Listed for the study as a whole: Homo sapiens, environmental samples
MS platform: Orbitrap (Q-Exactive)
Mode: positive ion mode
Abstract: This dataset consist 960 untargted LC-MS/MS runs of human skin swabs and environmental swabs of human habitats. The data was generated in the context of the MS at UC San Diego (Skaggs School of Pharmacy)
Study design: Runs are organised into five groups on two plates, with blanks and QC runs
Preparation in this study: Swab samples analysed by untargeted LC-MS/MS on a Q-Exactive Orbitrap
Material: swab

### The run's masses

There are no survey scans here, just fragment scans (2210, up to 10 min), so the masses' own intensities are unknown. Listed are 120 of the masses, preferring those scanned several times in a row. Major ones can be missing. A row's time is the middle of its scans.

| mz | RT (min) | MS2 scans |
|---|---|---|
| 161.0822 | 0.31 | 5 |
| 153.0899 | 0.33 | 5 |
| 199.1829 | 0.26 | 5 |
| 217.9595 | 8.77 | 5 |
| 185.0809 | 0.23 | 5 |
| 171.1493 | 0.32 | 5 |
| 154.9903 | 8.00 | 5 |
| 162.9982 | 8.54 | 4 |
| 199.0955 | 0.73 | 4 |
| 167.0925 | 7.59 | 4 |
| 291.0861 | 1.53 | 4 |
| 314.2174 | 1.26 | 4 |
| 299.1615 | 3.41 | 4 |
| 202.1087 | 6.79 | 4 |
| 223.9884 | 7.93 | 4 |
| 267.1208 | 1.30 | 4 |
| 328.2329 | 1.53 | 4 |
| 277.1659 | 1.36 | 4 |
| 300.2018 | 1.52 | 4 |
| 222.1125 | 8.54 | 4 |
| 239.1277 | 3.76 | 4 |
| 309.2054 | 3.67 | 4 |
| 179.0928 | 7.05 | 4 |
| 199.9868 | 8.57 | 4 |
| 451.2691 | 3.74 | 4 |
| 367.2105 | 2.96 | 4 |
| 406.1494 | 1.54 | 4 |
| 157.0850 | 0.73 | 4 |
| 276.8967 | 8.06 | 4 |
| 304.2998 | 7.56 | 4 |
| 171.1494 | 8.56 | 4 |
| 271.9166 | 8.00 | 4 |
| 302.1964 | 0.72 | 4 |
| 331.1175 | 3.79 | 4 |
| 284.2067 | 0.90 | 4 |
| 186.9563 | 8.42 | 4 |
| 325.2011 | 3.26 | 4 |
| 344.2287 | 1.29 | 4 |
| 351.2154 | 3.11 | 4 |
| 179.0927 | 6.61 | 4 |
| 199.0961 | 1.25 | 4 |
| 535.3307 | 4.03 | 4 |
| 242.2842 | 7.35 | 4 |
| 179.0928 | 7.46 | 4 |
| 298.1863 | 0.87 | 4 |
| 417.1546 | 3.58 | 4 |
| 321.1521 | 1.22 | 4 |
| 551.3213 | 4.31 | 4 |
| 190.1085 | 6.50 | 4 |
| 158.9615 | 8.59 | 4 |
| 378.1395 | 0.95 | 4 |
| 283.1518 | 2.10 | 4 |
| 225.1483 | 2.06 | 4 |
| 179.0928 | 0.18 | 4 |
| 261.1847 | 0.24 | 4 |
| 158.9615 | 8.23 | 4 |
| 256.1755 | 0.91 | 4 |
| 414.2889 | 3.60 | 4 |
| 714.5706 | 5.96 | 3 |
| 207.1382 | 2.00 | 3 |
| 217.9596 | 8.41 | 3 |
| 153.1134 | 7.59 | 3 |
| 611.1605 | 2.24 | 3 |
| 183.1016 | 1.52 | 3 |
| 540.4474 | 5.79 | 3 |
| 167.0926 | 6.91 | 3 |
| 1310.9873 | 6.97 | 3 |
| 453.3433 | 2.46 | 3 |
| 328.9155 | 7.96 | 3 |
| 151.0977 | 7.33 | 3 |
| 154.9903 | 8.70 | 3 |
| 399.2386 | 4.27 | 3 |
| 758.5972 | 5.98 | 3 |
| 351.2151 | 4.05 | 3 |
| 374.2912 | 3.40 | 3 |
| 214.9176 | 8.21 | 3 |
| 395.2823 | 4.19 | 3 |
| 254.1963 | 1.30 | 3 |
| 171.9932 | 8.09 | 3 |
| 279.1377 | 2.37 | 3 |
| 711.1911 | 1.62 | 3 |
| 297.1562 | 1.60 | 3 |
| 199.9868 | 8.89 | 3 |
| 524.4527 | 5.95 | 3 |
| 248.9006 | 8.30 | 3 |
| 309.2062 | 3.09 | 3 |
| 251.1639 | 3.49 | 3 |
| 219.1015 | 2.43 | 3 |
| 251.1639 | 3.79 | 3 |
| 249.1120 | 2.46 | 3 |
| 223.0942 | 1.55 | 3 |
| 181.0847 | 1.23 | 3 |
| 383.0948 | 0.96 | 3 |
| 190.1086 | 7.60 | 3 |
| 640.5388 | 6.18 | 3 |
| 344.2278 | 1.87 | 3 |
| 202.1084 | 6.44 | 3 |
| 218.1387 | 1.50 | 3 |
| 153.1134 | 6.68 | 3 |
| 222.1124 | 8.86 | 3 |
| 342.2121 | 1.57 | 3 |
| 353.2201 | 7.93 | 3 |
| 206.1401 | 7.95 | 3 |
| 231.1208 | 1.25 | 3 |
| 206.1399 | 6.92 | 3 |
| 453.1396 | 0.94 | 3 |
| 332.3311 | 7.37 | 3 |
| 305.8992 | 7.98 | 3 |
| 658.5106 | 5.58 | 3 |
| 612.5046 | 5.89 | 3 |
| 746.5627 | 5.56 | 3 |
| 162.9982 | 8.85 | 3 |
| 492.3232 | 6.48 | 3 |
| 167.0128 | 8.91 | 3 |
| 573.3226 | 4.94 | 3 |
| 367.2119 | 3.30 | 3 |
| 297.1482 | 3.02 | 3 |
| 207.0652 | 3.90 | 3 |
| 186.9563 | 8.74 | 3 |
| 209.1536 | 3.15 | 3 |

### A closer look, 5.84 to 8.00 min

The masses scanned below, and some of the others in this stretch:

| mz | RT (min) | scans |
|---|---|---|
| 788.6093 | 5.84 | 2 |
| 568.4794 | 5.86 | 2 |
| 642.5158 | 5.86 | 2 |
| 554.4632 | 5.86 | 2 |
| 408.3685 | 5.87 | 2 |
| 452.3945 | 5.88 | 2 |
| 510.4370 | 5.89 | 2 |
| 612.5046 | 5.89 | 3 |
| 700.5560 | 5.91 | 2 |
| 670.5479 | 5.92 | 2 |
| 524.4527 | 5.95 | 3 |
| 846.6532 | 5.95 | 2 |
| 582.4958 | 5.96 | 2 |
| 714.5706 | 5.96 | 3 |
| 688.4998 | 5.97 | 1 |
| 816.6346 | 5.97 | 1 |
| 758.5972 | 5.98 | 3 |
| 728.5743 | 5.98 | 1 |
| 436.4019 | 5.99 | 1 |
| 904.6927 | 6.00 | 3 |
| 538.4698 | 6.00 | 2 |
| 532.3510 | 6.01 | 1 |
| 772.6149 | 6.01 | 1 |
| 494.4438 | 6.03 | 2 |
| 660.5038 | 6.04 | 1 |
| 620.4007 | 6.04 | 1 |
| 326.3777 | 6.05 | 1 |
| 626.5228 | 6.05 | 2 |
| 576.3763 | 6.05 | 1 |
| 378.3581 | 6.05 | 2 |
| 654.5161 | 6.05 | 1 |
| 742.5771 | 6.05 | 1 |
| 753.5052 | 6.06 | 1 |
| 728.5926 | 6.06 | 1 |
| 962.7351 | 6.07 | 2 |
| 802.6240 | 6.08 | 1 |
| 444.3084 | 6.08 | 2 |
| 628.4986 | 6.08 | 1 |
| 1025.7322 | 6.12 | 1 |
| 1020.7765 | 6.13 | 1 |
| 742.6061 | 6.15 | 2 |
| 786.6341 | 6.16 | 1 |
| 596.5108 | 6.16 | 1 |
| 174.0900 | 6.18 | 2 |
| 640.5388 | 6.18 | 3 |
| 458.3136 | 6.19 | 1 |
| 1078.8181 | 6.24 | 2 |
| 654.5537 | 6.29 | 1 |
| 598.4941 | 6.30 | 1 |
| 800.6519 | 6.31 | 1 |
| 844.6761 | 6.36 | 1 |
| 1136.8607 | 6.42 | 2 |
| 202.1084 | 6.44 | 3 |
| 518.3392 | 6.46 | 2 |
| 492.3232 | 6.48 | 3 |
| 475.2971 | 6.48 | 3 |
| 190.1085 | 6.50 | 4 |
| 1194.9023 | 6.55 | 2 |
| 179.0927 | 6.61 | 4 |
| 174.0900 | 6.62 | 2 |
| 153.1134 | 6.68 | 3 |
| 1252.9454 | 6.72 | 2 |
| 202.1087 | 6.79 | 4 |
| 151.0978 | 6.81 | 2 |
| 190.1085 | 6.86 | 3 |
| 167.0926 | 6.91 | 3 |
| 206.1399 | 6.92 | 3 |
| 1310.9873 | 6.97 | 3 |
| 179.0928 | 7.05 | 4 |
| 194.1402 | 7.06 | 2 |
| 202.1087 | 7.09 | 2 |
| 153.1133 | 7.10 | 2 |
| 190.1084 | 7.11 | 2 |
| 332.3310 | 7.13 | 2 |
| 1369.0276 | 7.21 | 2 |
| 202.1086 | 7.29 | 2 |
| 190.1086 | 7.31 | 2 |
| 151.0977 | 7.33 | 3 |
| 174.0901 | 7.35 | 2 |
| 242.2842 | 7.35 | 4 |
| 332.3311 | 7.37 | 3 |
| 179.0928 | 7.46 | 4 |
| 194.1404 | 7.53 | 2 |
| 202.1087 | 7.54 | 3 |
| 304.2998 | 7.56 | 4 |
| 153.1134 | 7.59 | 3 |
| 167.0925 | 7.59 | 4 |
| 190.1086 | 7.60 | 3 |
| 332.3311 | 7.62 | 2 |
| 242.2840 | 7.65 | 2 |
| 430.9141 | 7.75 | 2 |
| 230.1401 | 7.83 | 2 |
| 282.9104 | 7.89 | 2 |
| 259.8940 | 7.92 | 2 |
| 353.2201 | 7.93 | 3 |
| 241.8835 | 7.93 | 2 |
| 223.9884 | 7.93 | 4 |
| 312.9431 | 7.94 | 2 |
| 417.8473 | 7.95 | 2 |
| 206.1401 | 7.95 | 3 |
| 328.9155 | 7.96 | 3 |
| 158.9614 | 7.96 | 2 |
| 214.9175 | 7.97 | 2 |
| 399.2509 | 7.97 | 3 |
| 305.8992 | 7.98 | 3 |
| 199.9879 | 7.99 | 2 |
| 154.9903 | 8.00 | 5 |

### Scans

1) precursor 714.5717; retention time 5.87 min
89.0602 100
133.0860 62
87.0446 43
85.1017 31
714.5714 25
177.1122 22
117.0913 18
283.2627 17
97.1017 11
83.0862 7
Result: [M+NH4]+ of C37H76O11; a weak lead is CCCCCCCCCCCCCCCCCOCCOCCOCCOCCOCCOCCOCCOCCOCCOCCO or something close to it. (p = 0.51). Likely class: Organooxygen compounds.
Structure candidates for C37H76O11 [M+NH4]+, most likely first:
CCCCCCCCCCCCCCCCCOCCOCCOCCOCCOCCOCCOCCOCCOCCOCCO (38%)
CCCCCCCCCCCCCCCOCCOCCOCCOCCOCCOCCOCCOCCOCCOCCOCC (7%)
other (55%)

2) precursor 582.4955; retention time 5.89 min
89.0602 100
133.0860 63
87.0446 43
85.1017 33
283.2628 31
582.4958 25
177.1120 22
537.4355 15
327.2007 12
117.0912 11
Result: Likely formula C31H64O8 ([M+NH4]+, ion C31H68NO8+). (p = 0.79).
Structure candidates for C31H64O8 [M+NH4]+, most likely first:
CCCCCCCCCCCCCCCCCOCCOCCOCCOCCOCCOCCOCCO (46%)
other (54%)

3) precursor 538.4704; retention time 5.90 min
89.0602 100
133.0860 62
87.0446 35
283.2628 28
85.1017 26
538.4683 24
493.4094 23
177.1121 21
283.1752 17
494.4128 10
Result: Small ions: 133.0860 C6H13O3+, 89.0602 C4H9O2+, 87.0446 C4H7O2+, 85.1017 C6H13+.

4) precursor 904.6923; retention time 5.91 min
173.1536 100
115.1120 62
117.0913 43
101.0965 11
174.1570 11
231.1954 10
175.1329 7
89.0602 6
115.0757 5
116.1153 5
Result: Tentative composition C46H98NO15+. (p = 0.66). Likely class: Organooxygen compounds.
Structure candidates for C46H94O15 [M+NH4]+, most likely first:
CCCCOCC(C)OCC(C)OCC(C)OCC(C)OCC(C)OCC(C)OCC(C)OCC(C)OCC(C)OCC(C)OCC(C)OCC(C)OCC(C)OCC(C)O (43%)
CCCCOC(C)COC(C)COC(C)COC(C)COC(C)COC(C)COC(C)COC(C)COC(C)COC(C)COC(C)COC(C)COC(C)COC(C)CO (9%)
other (48%)

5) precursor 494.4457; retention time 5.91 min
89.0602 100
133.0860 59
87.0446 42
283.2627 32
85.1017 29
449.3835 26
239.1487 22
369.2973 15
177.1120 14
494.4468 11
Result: Small ions: 133.0860 C6H13O3+, 89.0602 C4H9O2+, 87.0446 C4H7O2+, 85.1017 C6H13+.

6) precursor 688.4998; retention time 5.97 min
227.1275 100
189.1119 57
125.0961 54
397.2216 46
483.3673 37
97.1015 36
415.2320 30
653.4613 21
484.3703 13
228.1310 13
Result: Mass differences fit H2O + NH3 to 653.4613. Assigned product ions: 483.3673 C28H51O6+, 415.2320 C21H35O8+, 227.1275 C12H19O4+, 189.1119 C9H17O4+, 125.0961 C8H13O+, 97.1015 C7H13+. Tentative composition C37H70NO10+.

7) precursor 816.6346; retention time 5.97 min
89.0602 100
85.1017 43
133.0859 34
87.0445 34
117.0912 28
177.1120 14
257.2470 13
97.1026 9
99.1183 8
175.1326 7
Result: Small ions: 133.0859 C6H13O3+, 117.0912 C6H13O2+, 89.0602 C4H9O2+, 87.0445 C4H7O2+, 85.1017 C6H13+.

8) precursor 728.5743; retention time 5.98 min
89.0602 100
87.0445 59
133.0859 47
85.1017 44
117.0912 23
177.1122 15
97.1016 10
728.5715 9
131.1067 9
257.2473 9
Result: Small ions: 133.0859 C6H13O3+, 117.0912 C6H13O2+, 89.0602 C4H9O2+, 87.0445 C4H7O2+, 85.1017 C6H13+.

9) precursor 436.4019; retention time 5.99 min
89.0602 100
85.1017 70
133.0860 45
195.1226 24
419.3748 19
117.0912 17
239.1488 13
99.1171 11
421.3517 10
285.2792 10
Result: Mass differences fit NH3 to 419.3748. Fragments: 195.1226 C8H19O5+, 85.1017 C6H13+. Likely formula C24H50O5 ([M+NH4]+, ion C24H54NO5+). (p = 0.81).
Structure candidates for C24H50O5 [M+NH4]+, most likely first:
2-[2-[2-(2-hexadecoxyethoxy)ethoxy]ethoxy]ethanol, CCCCCCCCCCCCCCCCOCCOCCOCCOCCO (50%)
other (50%)

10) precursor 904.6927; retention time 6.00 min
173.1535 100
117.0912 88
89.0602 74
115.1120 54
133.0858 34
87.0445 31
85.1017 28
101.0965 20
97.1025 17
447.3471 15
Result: Tentative composition C46H98NO15+. (p = 0.66).
Structure candidates for C46H94O15 [M+NH4]+, most likely first:
CCCCOCC(C)OCC(C)OCC(C)OCC(C)OCC(C)OCC(C)OCC(C)OCC(C)OCC(C)OCC(C)OCC(C)OCC(C)OCC(C)OCC(C)O (43%)
CCCCOC(C)COC(C)COC(C)COC(C)COC(C)COC(C)COC(C)COC(C)COC(C)COC(C)COC(C)COC(C)COC(C)COC(C)CO (9%)
other (48%)

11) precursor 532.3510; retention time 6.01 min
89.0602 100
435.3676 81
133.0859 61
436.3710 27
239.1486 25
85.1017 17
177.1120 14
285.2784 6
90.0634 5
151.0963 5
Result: Assigned product ions: 435.3676 C24H51O6+, 133.0859 C6H13O3+, 89.0602 C4H9O2+. [M+NH4]+ of C24H50O9S; a weak lead is CCCCCCCCCCCCCCOCCOCCOCCOCCOCCOS(=O)(=O)O or something close to it. (p = 0.59) Likely class: Organic sulfuric acids and derivatives.

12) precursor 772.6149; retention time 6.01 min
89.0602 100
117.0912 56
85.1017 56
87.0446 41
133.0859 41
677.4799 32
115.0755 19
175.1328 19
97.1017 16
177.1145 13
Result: [M+NH4]+ of C40H82O12; a weak lead is CCCCCCCCCCCCCCCCCCOCCOCCOCCOCCOCCOCCOCCOCCOCCOCCOCCO or something close to it. (p = 0.52) Likely class: Organooxygen compounds.

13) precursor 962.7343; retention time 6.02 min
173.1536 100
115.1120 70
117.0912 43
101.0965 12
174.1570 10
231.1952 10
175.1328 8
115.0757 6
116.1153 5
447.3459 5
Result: Fragment formulas: 173.1536 C10H21O2+, 117.0912 C6H13O2+, 115.1120 C7H15O+. Tentative composition C49H104NO16+. (p = 0.50).
Structure candidates for C49H100O16 [M+NH4]+, most likely first:
CCCCOCC(C)OCC(C)OCC(C)OCC(C)OCC(C)OCC(C)OCC(C)OCC(C)OCC(C)OCC(C)OCC(C)OCC(C)OCC(C)OCC(C)OCC(C)O (in silico) (13%)
other (87%)

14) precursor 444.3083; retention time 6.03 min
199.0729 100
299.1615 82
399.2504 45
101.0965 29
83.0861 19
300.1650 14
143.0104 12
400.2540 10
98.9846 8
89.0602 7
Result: Mass differences fit C2H7N to 399.2504. Likely formula C20H43O7P ([M+NH4]+, ion C20H47NO7P+). (p = 0.84).
Structure candidates for C20H43O7P [M+NH4]+, most likely first:
CCCCCCOCCOP(=O)(OCCOCCCC)OCCOCCCC (in silico) (10%)
other (90%)

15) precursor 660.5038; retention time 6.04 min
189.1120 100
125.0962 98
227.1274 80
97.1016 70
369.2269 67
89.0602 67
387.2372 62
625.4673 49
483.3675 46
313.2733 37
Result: Mass differences fit H2O + NH3 to 625.4673. Small ions: 125.0962 C8H13O+, 97.1016 C7H13+, 89.0602 C4H9O2+. Ranked ion formulas (unconfirmed): C36H70NO9+, score 0.73.

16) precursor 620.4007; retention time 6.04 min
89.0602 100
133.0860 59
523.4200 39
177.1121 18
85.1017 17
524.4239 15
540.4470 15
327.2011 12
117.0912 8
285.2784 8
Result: Assigned product ions: 523.4200 C28H59O8+, 327.2011 C14H31O8+, 177.1121 C8H17O4+, 133.0860 C6H13O3+, 89.0602 C4H9O2+, 85.1017 C6H13+. Likely CCCCCCCCCCCCCCOCCOCCOCCOCCOCCOCCOCCOS(=O)(=O)O or a close isomer (C28H58O11S, [M+NH4]+). (p = 0.71) Likely class: Organic sulfuric acids and derivatives.

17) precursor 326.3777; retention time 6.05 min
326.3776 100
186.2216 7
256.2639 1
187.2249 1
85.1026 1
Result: Likely Didecyl-dimethylammonium, CCCCCCCCCC[N+](C)(C)CCCCCCCCCC or a close isomer (C22H48N, [M]+). (p = 0.72) Likely class: Organonitrogen compounds.

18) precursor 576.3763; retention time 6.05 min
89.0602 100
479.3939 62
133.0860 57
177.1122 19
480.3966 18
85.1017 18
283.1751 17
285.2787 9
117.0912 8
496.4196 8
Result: [M+NH4]+ of C26H54O10S; a weak lead is CCCCCCCCCCCCCCOCCOCCOCCOCCOCCOCCOS(=O)(=O)O or something close to it. (p = 0.54) Likely class: Organic sulfuric acids and derivatives.

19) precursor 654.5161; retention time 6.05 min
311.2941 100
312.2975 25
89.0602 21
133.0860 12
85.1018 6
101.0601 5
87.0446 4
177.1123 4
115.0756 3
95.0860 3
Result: Likely CCCCCCCCCCCCCCCCCC(=O)OCCOCCOCCOCCOCCOCCOCCOCCO or a close isomer (C34H68O10, [M+NH4]+). (p = 0.72) Likely class: Fatty Acyls.

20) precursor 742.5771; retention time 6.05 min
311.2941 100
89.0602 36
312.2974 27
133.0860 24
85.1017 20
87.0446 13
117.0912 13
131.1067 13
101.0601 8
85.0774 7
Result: Small ions: 133.0860 C6H13O3+, 117.0912 C6H13O2+, 89.0602 C4H9O2+, 87.0446 C4H7O2+, 85.1017 C6H13+.

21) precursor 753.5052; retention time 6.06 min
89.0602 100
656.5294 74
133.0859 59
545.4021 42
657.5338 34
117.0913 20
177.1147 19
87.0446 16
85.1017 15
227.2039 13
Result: Small ions: 133.0859 C6H13O3+, 117.0913 C6H13O2+, 89.0602 C4H9O2+, 87.0446 C4H7O2+, 85.1017 C6H13+.

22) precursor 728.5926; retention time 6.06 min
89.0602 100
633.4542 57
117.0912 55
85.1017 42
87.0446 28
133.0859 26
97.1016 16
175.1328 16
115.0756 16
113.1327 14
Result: Peaks explained: 175.1328 C9H19O3+, 117.0912 C6H13O2+, 115.0756 C6H11O2+, 97.1016 C7H13+, 87.0446 C4H7O2+, 85.1017 C6H13+. Likely formula C38H78O11 ([M+NH4]+, ion C38H82NO11+). (p = 0.74).
Structure candidates for C38H78O11 [M+NH4]+, most likely first:
CCCCCCCCCCCCOCC(C)OCC(C)OCC(C)OCC(C)OCC(C)OCC(C)OCCOCCOCCOCCO (7%)
CCCCCCCCCCCCCCOCC(C)OCC(C)OCC(C)OCC(C)OCCOCCOCCOCCOCCOCCO (7%)
CCCCCCCCCCCCCOCC(C)OCC(C)OCC(C)OCC(C)OCC(C)OCCOCCOCCOCCOCCO (6%)
other (80%)

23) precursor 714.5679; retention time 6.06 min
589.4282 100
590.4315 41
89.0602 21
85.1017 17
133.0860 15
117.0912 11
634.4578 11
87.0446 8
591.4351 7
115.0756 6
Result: Likely formula C37H76O11 ([M+NH4]+, ion C37H80NO11+). Some main peaks are unassigned, so the spectrum may be mixed.

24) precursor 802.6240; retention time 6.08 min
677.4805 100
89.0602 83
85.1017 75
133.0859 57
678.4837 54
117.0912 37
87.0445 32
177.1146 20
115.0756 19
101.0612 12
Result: Fragments: 133.0859 C6H13O3+, 117.0912 C6H13O2+, 89.0602 C4H9O2+, 85.1017 C6H13+. The ion is C41H88NO13+. (p = 0.97) Likely class: Organooxygen compounds.

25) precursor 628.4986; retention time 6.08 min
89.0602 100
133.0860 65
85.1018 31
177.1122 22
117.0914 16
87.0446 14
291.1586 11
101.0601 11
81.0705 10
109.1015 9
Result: Fragments: 177.1122 C8H17O4+, 133.0860 C6H13O3+, 89.0602 C4H9O2+, 85.1018 C6H13+. [M+NH4]+ of C32H66O10; a weak lead is CCCCCCCCCCCCCCOCCOCCOCCOCCOCCOCCOCCOCCOCCO or something close to it. (p = 0.64) Likely class: Organooxygen compounds.

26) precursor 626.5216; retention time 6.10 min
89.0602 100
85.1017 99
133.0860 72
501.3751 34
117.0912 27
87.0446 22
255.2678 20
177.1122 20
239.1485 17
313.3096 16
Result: Likely formula C33H68O9 ([M+NH4]+, ion C33H72NO9+). (p = 0.89) Likely class: Organooxygen compounds. This scan alone may not settle the call.

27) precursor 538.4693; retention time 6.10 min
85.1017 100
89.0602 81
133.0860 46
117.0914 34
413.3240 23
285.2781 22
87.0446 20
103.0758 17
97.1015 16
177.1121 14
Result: Likely formula C29H60O7 ([M+NH4]+, ion C29H64NO7+). (p = 0.81) Likely class: Organooxygen compounds.

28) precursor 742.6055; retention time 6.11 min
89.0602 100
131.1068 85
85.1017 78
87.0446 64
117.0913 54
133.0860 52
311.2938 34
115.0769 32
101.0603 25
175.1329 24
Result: Likely formula C39H80O11 ([M+NH4]+, ion C39H84NO11+). (p = 0.79) Likely class: Organooxygen compounds. This scan alone may not settle the call.

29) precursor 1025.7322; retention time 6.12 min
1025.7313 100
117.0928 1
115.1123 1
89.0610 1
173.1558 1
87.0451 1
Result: Tentative composition C52H106NaO17+. This ion alone may not settle the call.

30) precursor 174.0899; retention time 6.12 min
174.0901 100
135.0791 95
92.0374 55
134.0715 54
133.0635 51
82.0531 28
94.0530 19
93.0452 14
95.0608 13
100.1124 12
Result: Small ions: 134.0715 C7H8N3+, 95.0608 C5H7N2+.

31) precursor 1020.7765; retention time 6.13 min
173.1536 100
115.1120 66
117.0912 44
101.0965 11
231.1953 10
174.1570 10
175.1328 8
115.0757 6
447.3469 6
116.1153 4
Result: Tentative composition C52H110NO17+. (p = 0.64).
Structure candidates for C52H106O17 [M+NH4]+, most likely first:
CCCCOCC(C)OCC(C)OCC(C)OCC(C)OCC(C)OCC(C)OCC(C)OCC(C)OCC(C)OCC(C)OCC(C)OCC(C)OCC(C)OCC(C)OCC(C)OCC(C)O (48%)
other (52%)

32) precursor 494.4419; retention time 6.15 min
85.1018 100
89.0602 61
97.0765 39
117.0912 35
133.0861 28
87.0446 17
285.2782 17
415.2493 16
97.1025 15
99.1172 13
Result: Likely formula C27H56O6 ([M+NH4]+, ion C27H60NO6+). (p = 0.91). Likely class: Organooxygen compounds. This scan alone may not settle the call.
Structure candidates for C27H56O6 [M+NH4]+, most likely first:
CCCCCCCCCCCCOCC(C)OCC(C)OCC(C)OCC(C)OCC(C)O (in silico) (18%)
CCCCCCCCCCCCOC(C)COC(C)COC(C)COC(C)COC(C)CO (7%)
other (75%)

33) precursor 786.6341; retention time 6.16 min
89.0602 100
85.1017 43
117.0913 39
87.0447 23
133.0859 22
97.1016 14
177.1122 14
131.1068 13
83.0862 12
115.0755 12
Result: Fragments: 117.0913 C6H13O2+, 87.0447 C4H7O2+, 85.1017 C6H13+. [M+NH4]+ of C41H84O12; a weak lead is CCCCCCCCCCCCCCOCC(C)OCC(C)OCC(C)OCC(C)OCC(C)OCCOCCOCCOCCOCCOCCO or something close to it. (p = 0.51). Likely class: Organooxygen compounds.
Structure candidates for C41H84O12 [M+NH4]+, most likely first:
CCCCCCCCCCCCCCOCC(C)OCC(C)OCC(C)OCC(C)OCC(C)OCCOCCOCCOCCOCCOCCO (12%)
other (88%)

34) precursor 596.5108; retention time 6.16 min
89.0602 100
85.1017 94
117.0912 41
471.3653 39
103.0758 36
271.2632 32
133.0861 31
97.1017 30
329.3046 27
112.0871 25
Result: Likely formula C32H66O8 ([M+NH4]+, ion C32H70NO8+). (p = 0.81). Likely class: Organooxygen compounds.
Structure candidates for C32H66O8 [M+NH4]+, most likely first:
CCCCCCCCCCCCCCOCC(C)OCC(C)OCC(C)OCC(C)OCCOCCOCCO (26%)
other (74%)

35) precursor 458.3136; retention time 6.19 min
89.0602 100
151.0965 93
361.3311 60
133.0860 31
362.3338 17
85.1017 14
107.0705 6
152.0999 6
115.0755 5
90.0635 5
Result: Likely 2-[2-(2-pentadecoxyethoxy)ethoxy]ethyl hydrogen sulfate, CCCCCCCCCCCCCCCOCCOCCOCCOS(=O)(=O)O or a close isomer (C21H44O7S, [M+NH4]+). (p = 0.71) Likely class: Organic sulfuric acids and derivatives.

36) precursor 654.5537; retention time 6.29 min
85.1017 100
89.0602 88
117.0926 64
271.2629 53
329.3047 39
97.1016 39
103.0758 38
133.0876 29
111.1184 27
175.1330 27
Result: Peaks explained: 329.3047 C20H41O3+, 271.2629 C17H35O2+, 175.1330 C9H19O3+, 103.0758 C5H11O2+, 97.1016 C7H13+, 85.1017 C6H13+. Likely formula C35H72O9 ([M+NH4]+, ion C35H76NO9+). (p = 0.82). Likely class: Organooxygen compounds.
Structure candidates for C35H72O9 [M+NH4]+, most likely first:
CCCCCCCCCCCCCCOCCOCCOCCOC(C)COC(C)COC(C)COC(C)COC(C)CO (in silico) (12%)
other (88%)

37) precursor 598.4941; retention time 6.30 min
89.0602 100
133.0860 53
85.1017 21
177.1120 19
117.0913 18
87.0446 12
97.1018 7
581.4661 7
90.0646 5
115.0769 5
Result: Small ions: 133.0860 C6H13O3+, 117.0913 C6H13O2+, 89.0602 C4H9O2+, 87.0446 C4H7O2+, 85.1017 C6H13+.

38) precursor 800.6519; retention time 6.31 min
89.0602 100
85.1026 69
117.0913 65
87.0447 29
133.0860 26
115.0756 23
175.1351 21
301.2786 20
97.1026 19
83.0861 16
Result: Small ions: 133.0860 C6H13O3+, 117.0913 C6H13O2+, 115.0756 C6H11O2+, 89.0602 C4H9O2+, 87.0447 C4H7O2+.

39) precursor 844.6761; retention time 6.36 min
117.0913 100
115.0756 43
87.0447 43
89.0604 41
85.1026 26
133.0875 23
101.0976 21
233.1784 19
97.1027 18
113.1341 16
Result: Likely formula C44H90O13 ([M+NH4]+, ion C44H94NO13+). (p = 0.79) Likely class: Organooxygen compounds. This scan alone may not settle the call.

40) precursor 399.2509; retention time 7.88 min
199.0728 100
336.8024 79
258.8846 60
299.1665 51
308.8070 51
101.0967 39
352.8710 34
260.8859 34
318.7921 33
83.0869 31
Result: Fragment formulas: 199.0728 C6H16O5P+, 101.0967 C6H13O+. Tentatively Tri(butoxyethyl)phosphate, CCCCOCCOP(=O)(OCCOCCCC)OCCOCCCC (C18H39O7P, [M+H]+). Some main peaks are unassigned, so the spectrum may be mixed.

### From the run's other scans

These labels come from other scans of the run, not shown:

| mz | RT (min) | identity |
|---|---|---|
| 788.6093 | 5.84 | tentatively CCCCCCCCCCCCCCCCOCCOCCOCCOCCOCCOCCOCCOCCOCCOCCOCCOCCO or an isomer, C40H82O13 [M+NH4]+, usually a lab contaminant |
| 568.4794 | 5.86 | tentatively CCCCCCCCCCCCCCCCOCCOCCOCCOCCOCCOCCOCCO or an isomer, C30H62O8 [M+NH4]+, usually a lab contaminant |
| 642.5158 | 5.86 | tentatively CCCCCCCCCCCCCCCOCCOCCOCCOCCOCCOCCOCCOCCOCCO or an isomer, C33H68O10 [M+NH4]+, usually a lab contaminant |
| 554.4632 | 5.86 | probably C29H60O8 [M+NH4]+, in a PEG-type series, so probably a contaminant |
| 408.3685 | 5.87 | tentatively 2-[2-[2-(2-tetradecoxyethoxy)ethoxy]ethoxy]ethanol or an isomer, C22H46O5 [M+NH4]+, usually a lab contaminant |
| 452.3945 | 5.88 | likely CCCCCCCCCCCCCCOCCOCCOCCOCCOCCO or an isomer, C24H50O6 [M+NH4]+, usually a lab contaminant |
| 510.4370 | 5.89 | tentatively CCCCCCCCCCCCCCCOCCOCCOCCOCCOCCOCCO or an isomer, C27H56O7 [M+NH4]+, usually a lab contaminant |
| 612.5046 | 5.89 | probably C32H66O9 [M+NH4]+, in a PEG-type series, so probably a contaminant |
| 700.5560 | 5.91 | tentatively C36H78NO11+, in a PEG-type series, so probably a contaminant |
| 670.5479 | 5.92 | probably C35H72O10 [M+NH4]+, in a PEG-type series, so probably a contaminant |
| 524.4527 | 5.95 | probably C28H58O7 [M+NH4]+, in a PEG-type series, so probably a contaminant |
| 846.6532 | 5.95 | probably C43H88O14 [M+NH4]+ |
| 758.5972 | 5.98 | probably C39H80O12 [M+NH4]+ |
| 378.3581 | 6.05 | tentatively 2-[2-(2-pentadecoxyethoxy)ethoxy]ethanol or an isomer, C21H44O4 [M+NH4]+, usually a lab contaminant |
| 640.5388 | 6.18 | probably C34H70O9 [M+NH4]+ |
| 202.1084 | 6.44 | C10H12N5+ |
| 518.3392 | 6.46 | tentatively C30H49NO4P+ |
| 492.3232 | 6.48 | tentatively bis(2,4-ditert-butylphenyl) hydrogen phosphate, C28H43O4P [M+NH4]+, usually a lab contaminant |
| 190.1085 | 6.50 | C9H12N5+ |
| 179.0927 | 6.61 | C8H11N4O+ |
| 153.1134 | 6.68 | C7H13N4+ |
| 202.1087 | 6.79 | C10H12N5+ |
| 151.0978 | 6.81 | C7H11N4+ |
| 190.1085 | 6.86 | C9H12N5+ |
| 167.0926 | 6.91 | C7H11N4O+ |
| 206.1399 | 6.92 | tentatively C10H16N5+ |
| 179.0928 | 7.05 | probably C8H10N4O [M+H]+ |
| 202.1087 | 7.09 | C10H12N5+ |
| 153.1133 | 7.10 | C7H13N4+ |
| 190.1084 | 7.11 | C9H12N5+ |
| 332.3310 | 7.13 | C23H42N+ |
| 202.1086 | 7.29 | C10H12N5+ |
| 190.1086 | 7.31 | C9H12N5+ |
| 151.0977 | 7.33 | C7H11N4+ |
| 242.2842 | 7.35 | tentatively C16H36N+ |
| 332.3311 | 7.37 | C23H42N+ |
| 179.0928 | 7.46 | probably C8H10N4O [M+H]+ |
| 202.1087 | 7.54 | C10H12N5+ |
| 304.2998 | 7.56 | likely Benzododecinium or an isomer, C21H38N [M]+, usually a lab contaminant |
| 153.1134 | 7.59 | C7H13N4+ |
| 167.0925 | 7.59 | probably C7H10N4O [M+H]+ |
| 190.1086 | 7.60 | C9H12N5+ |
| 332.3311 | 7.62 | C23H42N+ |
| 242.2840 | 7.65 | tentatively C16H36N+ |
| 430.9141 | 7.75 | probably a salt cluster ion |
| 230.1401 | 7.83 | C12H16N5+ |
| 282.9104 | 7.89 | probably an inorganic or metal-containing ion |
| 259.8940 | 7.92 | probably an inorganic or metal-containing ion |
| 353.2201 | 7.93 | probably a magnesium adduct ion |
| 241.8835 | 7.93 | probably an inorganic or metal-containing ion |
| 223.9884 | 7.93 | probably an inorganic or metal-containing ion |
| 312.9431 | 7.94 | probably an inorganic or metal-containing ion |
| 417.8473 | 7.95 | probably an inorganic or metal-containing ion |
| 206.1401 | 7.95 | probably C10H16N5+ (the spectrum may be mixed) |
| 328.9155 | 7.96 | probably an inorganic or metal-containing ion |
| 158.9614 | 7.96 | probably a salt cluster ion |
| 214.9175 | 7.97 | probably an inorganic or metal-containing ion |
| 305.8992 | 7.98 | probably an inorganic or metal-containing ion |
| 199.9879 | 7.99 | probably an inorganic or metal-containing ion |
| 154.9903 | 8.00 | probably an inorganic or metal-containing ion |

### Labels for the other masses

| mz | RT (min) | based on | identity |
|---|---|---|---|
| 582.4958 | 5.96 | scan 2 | probably C31H64O8 [M+NH4]+, in a PEG-type series, so probably a contaminant |
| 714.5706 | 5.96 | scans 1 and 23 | tentatively CCCCCCCCCCCCCCCCCOCCOCCOCCOCCOCCOCCOCCOCCOCCOCCO or an isomer, C37H76O11 [M+NH4]+, usually a lab contaminant |
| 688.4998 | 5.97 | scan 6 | tentatively C37H70NO10+ |
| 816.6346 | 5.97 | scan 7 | unknown |
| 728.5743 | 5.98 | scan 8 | unknown |
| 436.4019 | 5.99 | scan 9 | probably C24H50O5 [M+NH4]+ |
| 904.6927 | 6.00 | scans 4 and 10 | tentatively C46H98NO15+ |
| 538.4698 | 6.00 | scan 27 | probably C29H60O7 [M+NH4]+, in a PEG-type series, so probably a contaminant |
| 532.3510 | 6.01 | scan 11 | tentatively CCCCCCCCCCCCCCOCCOCCOCCOCCOCCOS(=O)(=O)O or an isomer, C24H50O9S [M+NH4]+, usually a lab contaminant |
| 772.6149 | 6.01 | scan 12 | tentatively CCCCCCCCCCCCCCCCCCOCCOCCOCCOCCOCCOCCOCCOCCOCCOCCOCCO or an isomer, C40H82O12 [M+NH4]+, usually a lab contaminant |
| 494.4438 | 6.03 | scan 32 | probably C27H56O6 [M+NH4]+, in a PEG-type series, so probably a contaminant |
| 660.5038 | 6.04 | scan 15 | unknown |
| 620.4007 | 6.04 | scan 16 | likely CCCCCCCCCCCCCCOCCOCCOCCOCCOCCOCCOCCOS(=O)(=O)O or an isomer, C28H58O11S [M+NH4]+, usually a lab contaminant |
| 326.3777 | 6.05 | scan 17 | likely Didecyl-dimethylammonium or an isomer, C22H48N [M]+, usually a lab contaminant |
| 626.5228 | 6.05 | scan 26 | probably C33H68O9 [M+NH4]+, in a PEG-type series, so probably a contaminant |
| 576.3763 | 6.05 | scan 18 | tentatively CCCCCCCCCCCCCCOCCOCCOCCOCCOCCOCCOS(=O)(=O)O or an isomer, C26H54O10S [M+NH4]+, usually a lab contaminant |
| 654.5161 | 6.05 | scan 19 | likely CCCCCCCCCCCCCCCCCC(=O)OCCOCCOCCOCCOCCOCCOCCOCCO or an isomer, C34H68O10 [M+NH4]+, usually a lab contaminant |
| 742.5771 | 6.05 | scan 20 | unknown |
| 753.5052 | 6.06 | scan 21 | unknown |
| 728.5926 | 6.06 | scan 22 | probably C38H78O11 [M+NH4]+ |
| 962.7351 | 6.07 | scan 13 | tentatively C49H104NO16+ |
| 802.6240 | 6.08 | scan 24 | C41H88NO13+ |
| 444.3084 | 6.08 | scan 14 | probably C20H43O7P [M+NH4]+ |
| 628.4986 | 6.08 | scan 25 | tentatively CCCCCCCCCCCCCCOCCOCCOCCOCCOCCOCCOCCOCCOCCO or an isomer, C32H66O10 [M+NH4]+, usually a lab contaminant |
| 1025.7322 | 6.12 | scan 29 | tentatively C52H106NaO17+ |
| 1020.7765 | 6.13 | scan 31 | tentatively C52H110NO17+ |
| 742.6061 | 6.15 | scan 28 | probably C39H80O11 [M+NH4]+ |
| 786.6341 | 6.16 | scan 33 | tentatively CCCCCCCCCCCCCCOCC(C)OCC(C)OCC(C)OCC(C)OCC(C)OCCOCCOCCOCCOCCOCCO or an isomer, C41H84O12 [M+NH4]+, usually a lab contaminant |
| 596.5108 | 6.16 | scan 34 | probably C32H66O8 [M+NH4]+ |
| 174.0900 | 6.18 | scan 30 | unknown |
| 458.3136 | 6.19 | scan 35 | likely 2-[2-(2-pentadecoxyethoxy)ethoxy]ethyl hydrogen sulfate or an isomer, C21H44O7S [M+NH4]+, usually a lab contaminant |
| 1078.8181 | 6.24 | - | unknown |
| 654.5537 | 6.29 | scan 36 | probably C35H72O9 [M+NH4]+ |
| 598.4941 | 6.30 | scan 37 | unknown |
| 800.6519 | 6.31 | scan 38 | unknown |
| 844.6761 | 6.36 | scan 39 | probably C44H90O13 [M+NH4]+ |
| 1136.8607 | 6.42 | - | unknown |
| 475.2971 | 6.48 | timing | probably [M+H]+ of the molecule that gives 492.3232 (C28H43O4P), usually a lab contaminant |
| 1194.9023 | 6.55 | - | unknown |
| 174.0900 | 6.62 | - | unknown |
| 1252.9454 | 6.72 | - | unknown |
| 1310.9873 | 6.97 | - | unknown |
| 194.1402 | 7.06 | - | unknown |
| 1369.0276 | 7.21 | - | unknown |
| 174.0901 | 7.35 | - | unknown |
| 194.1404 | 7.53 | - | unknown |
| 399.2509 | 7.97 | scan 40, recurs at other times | tentatively Tri(butoxyethyl)phosphate, C18H39O7P [M+H]+ (the spectrum may be mixed), usually a lab contaminant (perhaps background, or a peak's tail) |

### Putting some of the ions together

- At 6.48 min, 2 masses probably come from one molecule, tentatively bis(2,4-ditert-butylphenyl) hydrogen phosphate (C28H43O4P), usually a lab contaminant: 492.3232 [M+NH4]+ and 475.2971 [M+H]+.